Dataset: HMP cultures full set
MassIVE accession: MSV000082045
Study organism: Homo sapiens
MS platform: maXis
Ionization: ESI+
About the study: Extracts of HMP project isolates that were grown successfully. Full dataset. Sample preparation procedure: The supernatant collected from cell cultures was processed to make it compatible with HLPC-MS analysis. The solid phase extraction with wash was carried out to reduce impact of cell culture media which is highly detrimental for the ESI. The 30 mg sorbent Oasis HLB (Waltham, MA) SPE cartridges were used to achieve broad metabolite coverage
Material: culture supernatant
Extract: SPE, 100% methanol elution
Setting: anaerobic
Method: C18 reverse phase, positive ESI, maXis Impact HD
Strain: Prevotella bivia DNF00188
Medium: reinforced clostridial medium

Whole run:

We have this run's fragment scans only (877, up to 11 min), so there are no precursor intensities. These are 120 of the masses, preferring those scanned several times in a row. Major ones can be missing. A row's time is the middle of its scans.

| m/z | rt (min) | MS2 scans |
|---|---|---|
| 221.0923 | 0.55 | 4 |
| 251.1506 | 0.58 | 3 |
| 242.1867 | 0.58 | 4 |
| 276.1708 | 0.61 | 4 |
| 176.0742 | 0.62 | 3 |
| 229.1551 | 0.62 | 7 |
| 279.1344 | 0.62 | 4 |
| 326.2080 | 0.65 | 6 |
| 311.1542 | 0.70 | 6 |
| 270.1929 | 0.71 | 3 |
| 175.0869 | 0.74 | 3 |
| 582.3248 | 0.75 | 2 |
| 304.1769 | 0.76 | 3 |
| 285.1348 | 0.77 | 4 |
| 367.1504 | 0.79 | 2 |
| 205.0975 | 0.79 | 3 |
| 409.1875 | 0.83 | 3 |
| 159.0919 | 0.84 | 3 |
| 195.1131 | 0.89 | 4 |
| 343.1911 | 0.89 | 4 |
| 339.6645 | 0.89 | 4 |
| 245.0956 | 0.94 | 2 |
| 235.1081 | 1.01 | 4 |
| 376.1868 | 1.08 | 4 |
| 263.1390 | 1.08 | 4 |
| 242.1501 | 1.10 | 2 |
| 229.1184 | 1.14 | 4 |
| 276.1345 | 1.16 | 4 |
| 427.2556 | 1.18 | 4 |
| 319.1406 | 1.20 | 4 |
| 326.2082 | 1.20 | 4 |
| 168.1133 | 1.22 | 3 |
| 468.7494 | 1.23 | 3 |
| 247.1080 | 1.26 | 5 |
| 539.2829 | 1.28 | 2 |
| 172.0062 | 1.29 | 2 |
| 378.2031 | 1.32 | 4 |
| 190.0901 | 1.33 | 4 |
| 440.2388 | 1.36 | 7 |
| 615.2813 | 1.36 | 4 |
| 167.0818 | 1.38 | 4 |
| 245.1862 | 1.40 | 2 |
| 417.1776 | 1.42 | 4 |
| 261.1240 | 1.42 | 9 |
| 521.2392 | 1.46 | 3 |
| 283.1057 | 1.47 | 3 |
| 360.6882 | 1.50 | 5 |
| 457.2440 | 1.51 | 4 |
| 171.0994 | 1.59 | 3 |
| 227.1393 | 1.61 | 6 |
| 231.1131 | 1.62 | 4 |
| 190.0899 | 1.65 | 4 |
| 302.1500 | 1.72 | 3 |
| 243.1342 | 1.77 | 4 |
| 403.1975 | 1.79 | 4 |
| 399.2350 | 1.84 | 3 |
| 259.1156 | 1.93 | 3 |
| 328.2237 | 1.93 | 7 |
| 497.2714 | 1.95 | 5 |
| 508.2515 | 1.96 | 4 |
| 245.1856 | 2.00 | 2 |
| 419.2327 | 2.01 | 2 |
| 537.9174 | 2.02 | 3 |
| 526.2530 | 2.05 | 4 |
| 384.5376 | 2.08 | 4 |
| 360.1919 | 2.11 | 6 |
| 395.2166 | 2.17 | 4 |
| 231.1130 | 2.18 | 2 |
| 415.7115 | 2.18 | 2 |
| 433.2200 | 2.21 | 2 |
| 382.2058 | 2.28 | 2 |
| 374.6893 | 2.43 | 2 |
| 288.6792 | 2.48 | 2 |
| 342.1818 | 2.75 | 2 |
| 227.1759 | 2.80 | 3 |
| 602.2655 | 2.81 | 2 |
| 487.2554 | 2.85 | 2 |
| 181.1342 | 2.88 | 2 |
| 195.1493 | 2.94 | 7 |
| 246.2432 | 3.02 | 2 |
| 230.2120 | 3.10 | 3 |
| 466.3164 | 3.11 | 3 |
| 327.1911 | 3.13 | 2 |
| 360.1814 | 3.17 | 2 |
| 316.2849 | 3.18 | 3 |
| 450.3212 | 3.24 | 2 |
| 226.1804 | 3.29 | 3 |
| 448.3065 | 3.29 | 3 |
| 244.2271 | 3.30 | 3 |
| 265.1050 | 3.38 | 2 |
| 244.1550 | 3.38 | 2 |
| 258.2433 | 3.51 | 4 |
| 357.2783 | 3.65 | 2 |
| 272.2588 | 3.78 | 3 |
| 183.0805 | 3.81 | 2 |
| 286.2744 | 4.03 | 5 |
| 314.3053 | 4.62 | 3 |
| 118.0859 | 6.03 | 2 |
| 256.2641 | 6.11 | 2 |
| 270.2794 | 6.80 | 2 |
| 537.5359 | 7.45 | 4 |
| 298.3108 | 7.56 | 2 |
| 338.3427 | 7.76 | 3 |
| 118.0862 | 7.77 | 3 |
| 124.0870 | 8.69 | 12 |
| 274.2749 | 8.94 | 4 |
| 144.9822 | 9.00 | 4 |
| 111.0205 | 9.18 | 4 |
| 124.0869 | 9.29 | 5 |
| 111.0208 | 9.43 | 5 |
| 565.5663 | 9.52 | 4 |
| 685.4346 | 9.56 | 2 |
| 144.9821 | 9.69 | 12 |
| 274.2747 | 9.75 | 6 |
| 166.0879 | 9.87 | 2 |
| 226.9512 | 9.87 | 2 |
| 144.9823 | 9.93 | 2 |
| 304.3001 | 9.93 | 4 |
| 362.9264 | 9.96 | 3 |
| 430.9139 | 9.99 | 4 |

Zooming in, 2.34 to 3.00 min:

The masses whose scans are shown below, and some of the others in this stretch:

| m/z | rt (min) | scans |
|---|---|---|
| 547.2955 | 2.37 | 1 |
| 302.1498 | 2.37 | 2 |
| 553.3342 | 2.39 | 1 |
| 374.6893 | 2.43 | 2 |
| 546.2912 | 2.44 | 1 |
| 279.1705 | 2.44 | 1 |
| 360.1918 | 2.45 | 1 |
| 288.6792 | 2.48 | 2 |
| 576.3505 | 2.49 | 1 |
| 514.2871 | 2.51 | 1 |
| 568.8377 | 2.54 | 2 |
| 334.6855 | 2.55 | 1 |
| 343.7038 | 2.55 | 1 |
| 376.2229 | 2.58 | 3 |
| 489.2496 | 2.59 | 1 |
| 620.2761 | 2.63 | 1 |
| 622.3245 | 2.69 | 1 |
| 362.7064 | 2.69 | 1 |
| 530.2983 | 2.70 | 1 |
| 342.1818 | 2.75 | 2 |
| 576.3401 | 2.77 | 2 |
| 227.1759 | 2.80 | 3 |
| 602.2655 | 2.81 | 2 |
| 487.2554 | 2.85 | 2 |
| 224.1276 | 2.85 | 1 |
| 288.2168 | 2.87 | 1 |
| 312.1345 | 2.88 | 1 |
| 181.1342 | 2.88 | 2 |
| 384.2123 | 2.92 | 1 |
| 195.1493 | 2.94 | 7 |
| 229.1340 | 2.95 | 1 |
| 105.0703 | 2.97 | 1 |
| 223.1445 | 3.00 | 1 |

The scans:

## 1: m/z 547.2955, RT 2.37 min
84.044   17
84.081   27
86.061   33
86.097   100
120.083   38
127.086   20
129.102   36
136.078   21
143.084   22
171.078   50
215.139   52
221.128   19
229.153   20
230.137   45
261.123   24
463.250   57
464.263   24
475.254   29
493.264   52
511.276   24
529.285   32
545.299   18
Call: Likely formula C24H42N4O10 ([M+H]+, ion C24H43N4O10+). This scan alone may not settle the call.
Peak formulas, by exact mass:
529.285: C24H41N4O9+ loss of H2O
511.276: C24H39N4O8+ loss of 2 H2O
493.264: C24H37N4O7+ loss of 3 H2O
261.123: C14H17N2O3+
229.153: C11H21N2O3+
221.128: C12H17N2O2+
215.139: C10H19N2O3+
171.078: C10H9N3+•
129.102: C6H13N2O+
127.086: C6H11N2O+
86.097: C5H12N+
86.061: C4H8NO+
84.081: C5H10N+
84.044: C4H6NO+

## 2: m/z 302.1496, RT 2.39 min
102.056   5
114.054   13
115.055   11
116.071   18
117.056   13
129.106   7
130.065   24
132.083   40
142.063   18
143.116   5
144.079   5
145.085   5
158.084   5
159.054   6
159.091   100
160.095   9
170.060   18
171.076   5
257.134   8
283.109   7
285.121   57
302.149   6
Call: Likely trp-pro, NC(Cc1c[nH]c2ccccc12)C(=O)N1CCCC1C(=O)O or a close isomer (C16H19N3O3, [M+H]+).
Peak formulas, by exact mass:
302.149: precursor
285.121: C16H17N2O3+ loss of NH3
171.076: C7H11N2O3+ loss of C9H9N
170.060: C11H8NO+ loss of C5H12N2O2
159.091: C10H11N2+ loss of C6H9NO3
159.054: C9H7N2O+ loss of C7H13NO2
145.085: C7H13O3+ loss of C9H7N3
130.065: C9H8N+ loss of C7H12N2O3
117.056: C8H7N+•
116.071: C5H10NO2+ loss of C11H10N2O
114.054: C5H8NO2+ loss of C11H12N2O
102.056: C4H8NO2+

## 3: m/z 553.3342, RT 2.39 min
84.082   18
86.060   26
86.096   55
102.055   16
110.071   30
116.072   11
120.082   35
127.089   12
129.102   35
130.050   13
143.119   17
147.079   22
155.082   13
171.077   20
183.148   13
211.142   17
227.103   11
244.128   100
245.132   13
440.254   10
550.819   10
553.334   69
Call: [M+H]+ of C26H44N6O7; a weak lead is CC(C)CC(N)C(=O)N1CCCC1C(=O)NC(C(=O)N1CCCC1C(=O)NC(CCC(N)=O)C(=O)O)C(C)C or something close to it.
Peak formulas, by exact mass:
553.334: precursor
440.254: C25H34N3O4+
244.128: C10H18N3O4+
183.148: C10H19N2O+
171.077: C10H9N3+•
147.079: C10H11O+
143.119: C7H15N2O+
130.050: C5H8NO3+
129.102: C6H13N2O+
110.071: C5H8N3+
102.055: C4H8NO2+
86.096: C5H12N+
86.060: C4H8NO+
Possible structures for C26H44N6O7 [M+H]+ (probability):
CC(C)CC(N)C(=O)N1CCCC1C(=O)NC(C(=O)N1CCCC1C(=O)NC(CCC(N)=O)C(=O)O)C(C)C 0.25
CCC(C)C(N)C(=O)N1CCCC1C(=O)NC(C(=O)N1CCCC1C(=O)NC(CCC(N)=O)C(=O)O)C(C)C (in silico) 0.04
other 0.71

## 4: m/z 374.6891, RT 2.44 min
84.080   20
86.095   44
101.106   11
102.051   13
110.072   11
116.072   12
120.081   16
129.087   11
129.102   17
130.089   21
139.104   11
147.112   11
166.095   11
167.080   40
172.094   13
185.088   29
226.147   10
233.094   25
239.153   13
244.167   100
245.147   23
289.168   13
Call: Fragments with one fitting formula: 120.081 C8H10N+, 101.106 C5H13N2+, 86.095 C5H12N+, 84.080 C5H10N+. Commonly read as 120.081 (phenylalanine immonium), 86.095 (leucine or isoleucine immonium), 84.080 (lysine or pipecolate immonium), though other structures fit. No formula scored well. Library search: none.

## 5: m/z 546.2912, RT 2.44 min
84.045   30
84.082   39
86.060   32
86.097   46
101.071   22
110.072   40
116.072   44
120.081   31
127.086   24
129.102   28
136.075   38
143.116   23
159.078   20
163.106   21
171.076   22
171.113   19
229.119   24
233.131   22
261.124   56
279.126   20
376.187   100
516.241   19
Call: Likely formula C27H39N5O7 ([M+H]+, ion C27H40N5O7+). This scan alone may not settle the call.
Peak formulas, by exact mass:
516.241: C25H34N5O7+ loss of C2H6
279.126: C18H17NO2+•
261.124: C14H17N2O3+
233.131: C18H17+
229.119: C10H17N2O4+
171.113: C8H15N2O2+
171.076: C7H11N2O3+
159.078: C9H9N3+•
136.075: C8H10NO+
129.102: C6H13N2O+
127.086: C6H11N2O+
120.081: C8H10N+
101.071: C4H9N2O+
86.097: C5H12N+
86.060: C4H8NO+
84.045: C4H6NO+

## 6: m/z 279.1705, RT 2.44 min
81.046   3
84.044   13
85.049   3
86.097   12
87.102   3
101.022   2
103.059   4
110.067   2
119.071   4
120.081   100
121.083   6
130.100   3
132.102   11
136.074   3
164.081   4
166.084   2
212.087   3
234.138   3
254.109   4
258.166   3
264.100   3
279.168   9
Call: [M+H]+ of C15H22N2O3; a weak lead is H-Phe-Leu-OH, CC(C)CC(NC(=O)C(N)Cc1ccccc1)C(=O)O or something close to it.
Peak formulas, by exact mass:
279.168: precursor
132.102: C6H14NO2+ loss of C9H9NO
120.081: C8H10N+ loss of C7H13NO3
86.097: C5H12N+ loss of C10H11NO3
84.044: C4H6NO+ loss of C11H17NO2

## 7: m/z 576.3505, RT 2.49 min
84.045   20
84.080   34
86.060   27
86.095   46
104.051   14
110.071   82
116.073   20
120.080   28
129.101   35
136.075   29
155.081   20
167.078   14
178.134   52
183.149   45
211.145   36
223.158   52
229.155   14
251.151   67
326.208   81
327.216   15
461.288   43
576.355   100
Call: Fragments with one fitting formula: 120.080 C8H10N+, 86.060 C4H8NO+, 84.080 C5H10N+, 84.045 C4H6NO+. Commonly read as 120.080 (phenylalanine immonium), 84.080 (lysine or pipecolate immonium), 84.045 (glutamate or glutamine fragment), though other structures fit. No formula scored well. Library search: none.

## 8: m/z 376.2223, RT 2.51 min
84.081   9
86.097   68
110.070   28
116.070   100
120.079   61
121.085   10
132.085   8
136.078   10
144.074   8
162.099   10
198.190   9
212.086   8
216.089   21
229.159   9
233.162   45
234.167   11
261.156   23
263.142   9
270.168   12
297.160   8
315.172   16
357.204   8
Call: Likely formula C20H29N3O4 ([M+H]+, ion C20H30N3O4+).
Peak formulas, by exact mass:
297.160: C18H21N2O2+
270.168: C14H24NO4+ loss of C6H6N2
263.142: C19H19O+
229.159: C16H21O+ loss of C4H9N3O3
216.089: C12H12N2O2+•
120.079: C8H10N+
116.070: C5H10NO2+
110.070: C5H8N3+
86.097: C5H12N+
84.081: C5H10N+
Possible structures for C20H29N3O4 [M+H]+ (probability):
Leu-Phe-Pro, CC(C)CC(N)C(=O)NC(Cc1ccccc1)C(=O)N1CCCC1C(=O)O 0.07
Ile-Phe-Pro, CCC(C)C(N)C(=O)NC(Cc1ccccc1)C(=O)N1CCCC1C(=O)O 0.05
Phe-Ile-Pro, CCC(C)C(NC(=O)C(N)Cc1ccccc1)C(=O)N1CCCC1C(=O)O 0.05
Phe-Leu-Pro, CC(C)CC(NC(=O)C(N)Cc1ccccc1)C(=O)N1CCCC1C(=O)O 0.04
other 0.79

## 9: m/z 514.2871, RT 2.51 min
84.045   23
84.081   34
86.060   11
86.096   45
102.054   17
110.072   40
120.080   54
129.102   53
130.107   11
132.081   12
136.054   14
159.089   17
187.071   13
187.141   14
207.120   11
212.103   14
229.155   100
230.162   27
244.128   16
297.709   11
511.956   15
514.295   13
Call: Likely formula C23H39N5O8 ([M+H]+, ion C23H40N5O8+). This scan alone may not settle the call.
Peak formulas, by exact mass:
244.128: C10H18N3O4+
229.155: C11H21N2O3+
212.103: C9H14N3O3+
187.071: C7H11N2O4+
132.081: C9H10N+
129.102: C6H13N2O+
120.080: C8H10N+
86.096: C5H12N+
86.060: C4H8NO+
84.081: C5H10N+
84.045: C4H6NO+

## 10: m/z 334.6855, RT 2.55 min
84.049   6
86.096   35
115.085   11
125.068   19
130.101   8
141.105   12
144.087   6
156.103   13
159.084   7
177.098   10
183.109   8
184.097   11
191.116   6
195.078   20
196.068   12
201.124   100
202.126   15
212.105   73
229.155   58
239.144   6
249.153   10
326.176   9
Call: Fragments with one fitting formula: 115.085 C5H11N2O+, 86.096 C5H12N+. Commonly read as 86.096 (leucine or isoleucine immonium), though other structures fit. No formula scored well. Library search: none.

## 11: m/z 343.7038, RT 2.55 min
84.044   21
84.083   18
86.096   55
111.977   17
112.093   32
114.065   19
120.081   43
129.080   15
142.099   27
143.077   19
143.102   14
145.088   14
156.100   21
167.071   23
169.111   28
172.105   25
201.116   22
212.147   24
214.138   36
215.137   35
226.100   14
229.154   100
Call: Fragments with one fitting formula: 120.081 C8H10N+, 114.065 C4H8N3O+, 86.096 C5H12N+, 84.044 C4H6NO+. Commonly read as 120.081 (phenylalanine immonium), 86.096 (leucine or isoleucine immonium), 84.044 (glutamate or glutamine fragment), though other structures fit. No formula scored well. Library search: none.

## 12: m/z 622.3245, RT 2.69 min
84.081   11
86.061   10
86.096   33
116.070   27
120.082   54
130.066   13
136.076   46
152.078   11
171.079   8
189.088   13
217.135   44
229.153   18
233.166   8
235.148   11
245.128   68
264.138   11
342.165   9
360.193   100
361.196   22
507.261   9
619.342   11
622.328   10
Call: [M+H]+ of C33H43N5O7; a weak lead is CC(C)C(NC(=O)C(N)Cc1ccc(O)cc1)C(=O)N1CCCC1C(=O)NC(Cc1ccccc1)C(=O)N1CCCC1C(=O)O or something close to it.
Peak formulas, by exact mass:
622.328: precursor
342.165: C15H24N3O6+
264.138: C18H18NO+
245.128: C14H17N2O2+
235.148: C18H19+
229.153: C11H21N2O3+
189.088: C10H11N3O+•
136.076: C8H10NO+
120.082: C8H10N+
116.070: C5H10NO2+
86.096: C5H12N+
86.061: C4H8NO+
84.081: C5H10N+
Possible structures for C33H43N5O7 [M+H]+ (probability):
CC(C)C(NC(=O)C(N)Cc1ccc(O)cc1)C(=O)N1CCCC1C(=O)NC(Cc1ccccc1)C(=O)N1CCCC1C(=O)O 0.41
CC(C)C(N)C(=O)NC(Cc1ccc(O)cc1)C(=O)N1CCCC1C(=O)NC(Cc1ccccc1)C(=O)N1CCCC1C(=O)O (in silico) 0.08
other 0.51

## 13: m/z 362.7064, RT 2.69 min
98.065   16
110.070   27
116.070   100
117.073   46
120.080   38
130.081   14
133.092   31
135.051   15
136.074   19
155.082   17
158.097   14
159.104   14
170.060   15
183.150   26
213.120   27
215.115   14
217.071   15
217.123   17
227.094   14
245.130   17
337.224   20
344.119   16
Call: Fragments with one fitting formula: 120.080 C8H10N+, 116.070 C5H10NO2+. Commonly read as 120.080 (phenylalanine immonium), though other structures fit. No formula scored well. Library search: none.

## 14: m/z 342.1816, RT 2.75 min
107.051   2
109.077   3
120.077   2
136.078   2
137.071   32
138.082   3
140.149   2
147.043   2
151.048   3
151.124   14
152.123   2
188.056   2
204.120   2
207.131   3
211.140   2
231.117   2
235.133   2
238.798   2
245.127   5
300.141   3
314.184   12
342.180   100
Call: Likely formula C19H23N3O3 ([M+H]+, ion C19H24N3O3+). This scan alone may not settle the call.
Peak formulas, by exact mass:
342.180: precursor
314.184: C18H24N3O2+ loss of CO
245.127: C14H17N2O2+ loss of C5H7NO
235.133: C14H19O3+ loss of C5H5N3
231.117: C18H15+
147.043: C9H7O2+ loss of C10H17N3O
137.071: C7H9N2O+
120.077: C3H10N3O2+
109.077: C6H9N2+

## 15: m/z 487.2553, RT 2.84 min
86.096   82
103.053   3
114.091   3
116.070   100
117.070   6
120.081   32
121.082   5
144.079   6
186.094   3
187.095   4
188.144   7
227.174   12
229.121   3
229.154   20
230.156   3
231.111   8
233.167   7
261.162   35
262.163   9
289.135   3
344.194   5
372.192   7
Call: Likely formula C25H34N4O6 ([M+H]+, ion C25H35N4O6+).
Peak formulas, by exact mass:
372.192: C20H26N3O4+ loss of C5H9NO2
344.194: C19H26N3O3+ loss of C6H9NO3
261.162: C20H21+
231.111: C13H15N2O2+
229.154: C11H21N2O3+
227.174: C12H23N2O2+
188.144: C13H18N+
187.095: C9H15O4+
120.081: C8H10N+
117.070: C9H9+
116.070: C5H10NO2+
86.096: C5H12N+
Possible structures for C25H34N4O6 [M+H]+ (probability):
CC(C)CC(NC(=O)C(Cc1ccccc1)NC(=O)C1CCC(=O)N1)C(=O)N1CCCC1C(=O)O (in silico) 0.09
CCC(C)C(NC(=O)C(Cc1ccccc1)NC(=O)C1CCC(=O)N1)C(=O)N1CCCC1C(=O)O (in silico) 0.05
other 0.86

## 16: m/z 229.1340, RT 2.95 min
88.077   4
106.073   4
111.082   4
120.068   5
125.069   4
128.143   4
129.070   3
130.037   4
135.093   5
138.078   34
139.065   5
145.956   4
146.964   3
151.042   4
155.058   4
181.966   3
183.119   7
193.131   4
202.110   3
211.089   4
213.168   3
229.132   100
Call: Tentative composition C14H17N2O+.

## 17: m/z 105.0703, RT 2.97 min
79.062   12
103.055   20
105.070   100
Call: The ion is C8H9+. This scan alone may not settle the call.

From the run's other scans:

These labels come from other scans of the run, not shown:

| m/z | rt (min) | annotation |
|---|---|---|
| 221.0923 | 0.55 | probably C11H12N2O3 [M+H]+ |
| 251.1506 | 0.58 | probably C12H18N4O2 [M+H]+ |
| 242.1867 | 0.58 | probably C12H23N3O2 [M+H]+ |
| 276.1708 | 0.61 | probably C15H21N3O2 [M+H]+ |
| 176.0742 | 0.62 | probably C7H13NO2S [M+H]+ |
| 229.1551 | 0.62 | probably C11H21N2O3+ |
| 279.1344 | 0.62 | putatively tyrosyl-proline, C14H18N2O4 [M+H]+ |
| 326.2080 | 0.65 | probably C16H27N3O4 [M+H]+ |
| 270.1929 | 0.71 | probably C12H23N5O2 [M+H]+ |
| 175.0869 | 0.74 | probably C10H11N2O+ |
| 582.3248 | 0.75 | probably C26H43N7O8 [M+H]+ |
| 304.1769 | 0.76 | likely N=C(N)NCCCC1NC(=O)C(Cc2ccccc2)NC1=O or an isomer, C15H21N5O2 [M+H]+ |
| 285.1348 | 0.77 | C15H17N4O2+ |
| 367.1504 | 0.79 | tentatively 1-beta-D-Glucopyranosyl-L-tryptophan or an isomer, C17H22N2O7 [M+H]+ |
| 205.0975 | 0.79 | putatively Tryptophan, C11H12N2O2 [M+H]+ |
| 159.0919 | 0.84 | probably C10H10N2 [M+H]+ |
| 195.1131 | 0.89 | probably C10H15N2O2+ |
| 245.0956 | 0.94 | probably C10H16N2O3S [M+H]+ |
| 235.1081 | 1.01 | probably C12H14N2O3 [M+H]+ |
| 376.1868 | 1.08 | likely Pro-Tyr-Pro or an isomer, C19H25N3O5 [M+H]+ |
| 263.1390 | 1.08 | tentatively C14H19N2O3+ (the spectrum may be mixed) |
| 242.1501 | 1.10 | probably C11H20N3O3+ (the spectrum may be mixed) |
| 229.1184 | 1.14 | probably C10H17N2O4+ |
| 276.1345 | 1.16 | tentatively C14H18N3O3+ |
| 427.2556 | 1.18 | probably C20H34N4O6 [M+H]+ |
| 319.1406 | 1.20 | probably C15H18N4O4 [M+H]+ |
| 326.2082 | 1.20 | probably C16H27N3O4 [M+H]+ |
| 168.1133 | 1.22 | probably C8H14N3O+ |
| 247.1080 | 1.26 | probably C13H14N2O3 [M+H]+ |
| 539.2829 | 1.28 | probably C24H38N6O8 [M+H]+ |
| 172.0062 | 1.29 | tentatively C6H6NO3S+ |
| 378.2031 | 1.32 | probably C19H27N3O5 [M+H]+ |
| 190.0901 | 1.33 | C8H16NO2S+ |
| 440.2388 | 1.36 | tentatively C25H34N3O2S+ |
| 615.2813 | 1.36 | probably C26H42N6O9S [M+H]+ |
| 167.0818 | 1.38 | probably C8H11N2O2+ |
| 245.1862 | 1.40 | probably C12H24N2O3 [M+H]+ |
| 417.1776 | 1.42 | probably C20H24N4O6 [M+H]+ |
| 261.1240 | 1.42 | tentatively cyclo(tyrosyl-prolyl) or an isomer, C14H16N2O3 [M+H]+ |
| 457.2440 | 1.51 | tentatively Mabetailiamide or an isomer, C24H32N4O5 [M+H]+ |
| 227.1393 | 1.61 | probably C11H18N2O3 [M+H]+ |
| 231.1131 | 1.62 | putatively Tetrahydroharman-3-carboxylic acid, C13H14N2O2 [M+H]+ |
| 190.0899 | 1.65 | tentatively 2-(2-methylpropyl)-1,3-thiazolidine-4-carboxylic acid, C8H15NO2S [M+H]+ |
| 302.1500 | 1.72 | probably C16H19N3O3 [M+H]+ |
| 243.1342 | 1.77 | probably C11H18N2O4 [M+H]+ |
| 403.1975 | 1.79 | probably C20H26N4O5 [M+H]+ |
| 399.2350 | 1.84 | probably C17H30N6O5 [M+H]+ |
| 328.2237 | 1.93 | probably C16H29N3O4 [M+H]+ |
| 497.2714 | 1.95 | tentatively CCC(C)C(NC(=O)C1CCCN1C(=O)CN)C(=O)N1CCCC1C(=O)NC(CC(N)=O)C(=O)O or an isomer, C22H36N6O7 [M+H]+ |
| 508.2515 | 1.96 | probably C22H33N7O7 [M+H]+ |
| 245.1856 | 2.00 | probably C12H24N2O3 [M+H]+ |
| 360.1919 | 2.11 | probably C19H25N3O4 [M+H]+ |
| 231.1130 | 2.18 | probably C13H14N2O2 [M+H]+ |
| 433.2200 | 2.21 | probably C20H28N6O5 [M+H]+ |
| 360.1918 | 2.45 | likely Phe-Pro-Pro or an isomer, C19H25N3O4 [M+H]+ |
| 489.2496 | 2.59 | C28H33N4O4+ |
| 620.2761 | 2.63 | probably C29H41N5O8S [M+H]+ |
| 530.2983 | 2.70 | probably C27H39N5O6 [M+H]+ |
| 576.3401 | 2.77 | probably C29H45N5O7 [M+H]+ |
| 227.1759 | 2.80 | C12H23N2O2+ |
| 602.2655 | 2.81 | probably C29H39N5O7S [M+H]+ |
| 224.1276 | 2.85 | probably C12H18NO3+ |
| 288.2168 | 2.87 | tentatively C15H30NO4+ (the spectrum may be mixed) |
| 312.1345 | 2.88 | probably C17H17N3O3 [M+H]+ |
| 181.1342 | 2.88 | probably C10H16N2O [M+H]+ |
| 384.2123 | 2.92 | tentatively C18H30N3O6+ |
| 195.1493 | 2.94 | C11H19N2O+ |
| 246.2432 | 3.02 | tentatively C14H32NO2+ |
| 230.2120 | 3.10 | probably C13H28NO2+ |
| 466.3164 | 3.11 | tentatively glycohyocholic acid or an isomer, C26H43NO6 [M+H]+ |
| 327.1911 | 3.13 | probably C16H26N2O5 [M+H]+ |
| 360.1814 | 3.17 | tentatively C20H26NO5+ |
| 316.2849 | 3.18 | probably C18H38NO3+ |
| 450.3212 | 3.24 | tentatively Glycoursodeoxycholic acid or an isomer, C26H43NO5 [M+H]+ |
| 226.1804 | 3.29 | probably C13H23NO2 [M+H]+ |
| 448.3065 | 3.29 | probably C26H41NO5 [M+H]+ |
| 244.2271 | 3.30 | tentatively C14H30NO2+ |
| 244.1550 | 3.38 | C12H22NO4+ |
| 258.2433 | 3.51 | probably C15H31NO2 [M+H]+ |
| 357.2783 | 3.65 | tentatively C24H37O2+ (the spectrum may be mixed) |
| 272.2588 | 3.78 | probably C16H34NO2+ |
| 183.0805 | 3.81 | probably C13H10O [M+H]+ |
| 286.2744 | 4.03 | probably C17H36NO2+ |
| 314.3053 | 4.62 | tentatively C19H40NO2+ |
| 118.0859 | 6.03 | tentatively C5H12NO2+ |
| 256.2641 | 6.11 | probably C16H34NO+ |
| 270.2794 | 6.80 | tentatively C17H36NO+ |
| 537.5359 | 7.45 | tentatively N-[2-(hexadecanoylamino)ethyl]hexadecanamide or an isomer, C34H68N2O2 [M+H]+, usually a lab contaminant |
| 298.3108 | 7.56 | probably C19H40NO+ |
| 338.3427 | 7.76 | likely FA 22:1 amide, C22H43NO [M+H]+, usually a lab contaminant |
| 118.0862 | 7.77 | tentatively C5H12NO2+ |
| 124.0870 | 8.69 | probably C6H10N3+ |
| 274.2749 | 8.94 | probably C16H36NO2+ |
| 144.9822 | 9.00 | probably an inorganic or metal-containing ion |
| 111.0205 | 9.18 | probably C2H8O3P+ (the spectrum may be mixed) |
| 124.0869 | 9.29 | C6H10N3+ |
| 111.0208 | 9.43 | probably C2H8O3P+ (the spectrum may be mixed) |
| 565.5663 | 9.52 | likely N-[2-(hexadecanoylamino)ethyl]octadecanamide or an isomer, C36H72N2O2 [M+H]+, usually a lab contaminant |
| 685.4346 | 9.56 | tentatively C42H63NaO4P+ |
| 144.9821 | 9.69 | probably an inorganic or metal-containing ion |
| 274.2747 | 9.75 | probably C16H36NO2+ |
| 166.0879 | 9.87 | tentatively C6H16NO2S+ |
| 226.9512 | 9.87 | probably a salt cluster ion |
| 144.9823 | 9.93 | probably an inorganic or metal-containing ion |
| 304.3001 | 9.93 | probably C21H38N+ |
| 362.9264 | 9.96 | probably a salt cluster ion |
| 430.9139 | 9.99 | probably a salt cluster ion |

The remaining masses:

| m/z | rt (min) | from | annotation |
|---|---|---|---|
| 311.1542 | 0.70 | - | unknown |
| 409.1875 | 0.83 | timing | probably [2M+H]+ of the molecule that gives 205.0975 (putatively Tryptophan) |
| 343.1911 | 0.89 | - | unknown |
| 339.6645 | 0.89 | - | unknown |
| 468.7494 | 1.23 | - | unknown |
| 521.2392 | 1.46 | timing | probably [2M+H]+ of the molecule that gives 261.1240 (tentatively cyclo(tyrosyl-prolyl) or an isomer) |
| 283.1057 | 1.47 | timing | probably [M+Na]+ of the molecule that gives 261.1240 (tentatively cyclo(tyrosyl-prolyl) or an isomer) |
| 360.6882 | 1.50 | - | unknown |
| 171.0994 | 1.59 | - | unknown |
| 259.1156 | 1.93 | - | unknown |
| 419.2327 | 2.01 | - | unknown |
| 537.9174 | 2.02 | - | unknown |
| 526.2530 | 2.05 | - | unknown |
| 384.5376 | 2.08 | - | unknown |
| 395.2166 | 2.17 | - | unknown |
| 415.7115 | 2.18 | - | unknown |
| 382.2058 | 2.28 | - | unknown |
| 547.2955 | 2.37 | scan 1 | probably C24H42N4O10 [M+H]+ |
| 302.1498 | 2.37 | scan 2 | likely trp-pro or an isomer, C16H19N3O3 [M+H]+ |
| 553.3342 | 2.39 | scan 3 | tentatively CC(C)CC(N)C(=O)N1CCCC1C(=O)NC(C(=O)N1CCCC1C(=O)NC(CCC(N)=O)C(=O)O)C(C)C or an isomer, C26H44N6O7 [M+H]+ |
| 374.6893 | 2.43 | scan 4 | unknown |
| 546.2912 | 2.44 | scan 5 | probably C27H39N5O7 [M+H]+ |
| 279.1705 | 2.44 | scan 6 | tentatively H-Phe-Leu-OH or an isomer, C15H22N2O3 [M+H]+ |
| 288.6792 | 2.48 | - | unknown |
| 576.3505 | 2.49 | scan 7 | unknown |
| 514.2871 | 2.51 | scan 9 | probably C23H39N5O8 [M+H]+ |
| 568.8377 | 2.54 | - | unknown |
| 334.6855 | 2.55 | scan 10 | unknown |
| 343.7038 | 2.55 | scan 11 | unknown |
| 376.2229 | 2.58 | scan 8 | probably C20H29N3O4 [M+H]+ |
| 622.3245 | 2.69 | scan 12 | tentatively CC(C)C(NC(=O)C(N)Cc1ccc(O)cc1)C(=O)N1CCCC1C(=O)NC(Cc1ccccc1)C(=O)N1CCCC1C(=O)O or an isomer, C33H43N5O7 [M+H]+ |
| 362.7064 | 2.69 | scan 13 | unknown |
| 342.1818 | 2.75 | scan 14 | probably C19H23N3O3 [M+H]+ |
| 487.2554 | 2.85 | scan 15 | probably C25H34N4O6 [M+H]+ |
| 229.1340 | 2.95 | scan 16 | tentatively C14H17N2O+ |
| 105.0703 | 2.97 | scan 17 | probably C8H9+ |
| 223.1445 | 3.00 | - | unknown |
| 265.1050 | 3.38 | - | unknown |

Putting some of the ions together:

- At 0.79 min, 2 masses probably come from one molecule, putatively Tryptophan (C11H12N2O2): 205.0975 [M+H]+ and 409.1875 [2M+H]+.
- At 1.42 min, 3 masses probably come from one molecule, tentatively cyclo(tyrosyl-prolyl) or an isomer (C14H16N2O3): 261.1240 [M+H]+, 283.1057 [M+Na]+ and 521.2392 [2M+H]+.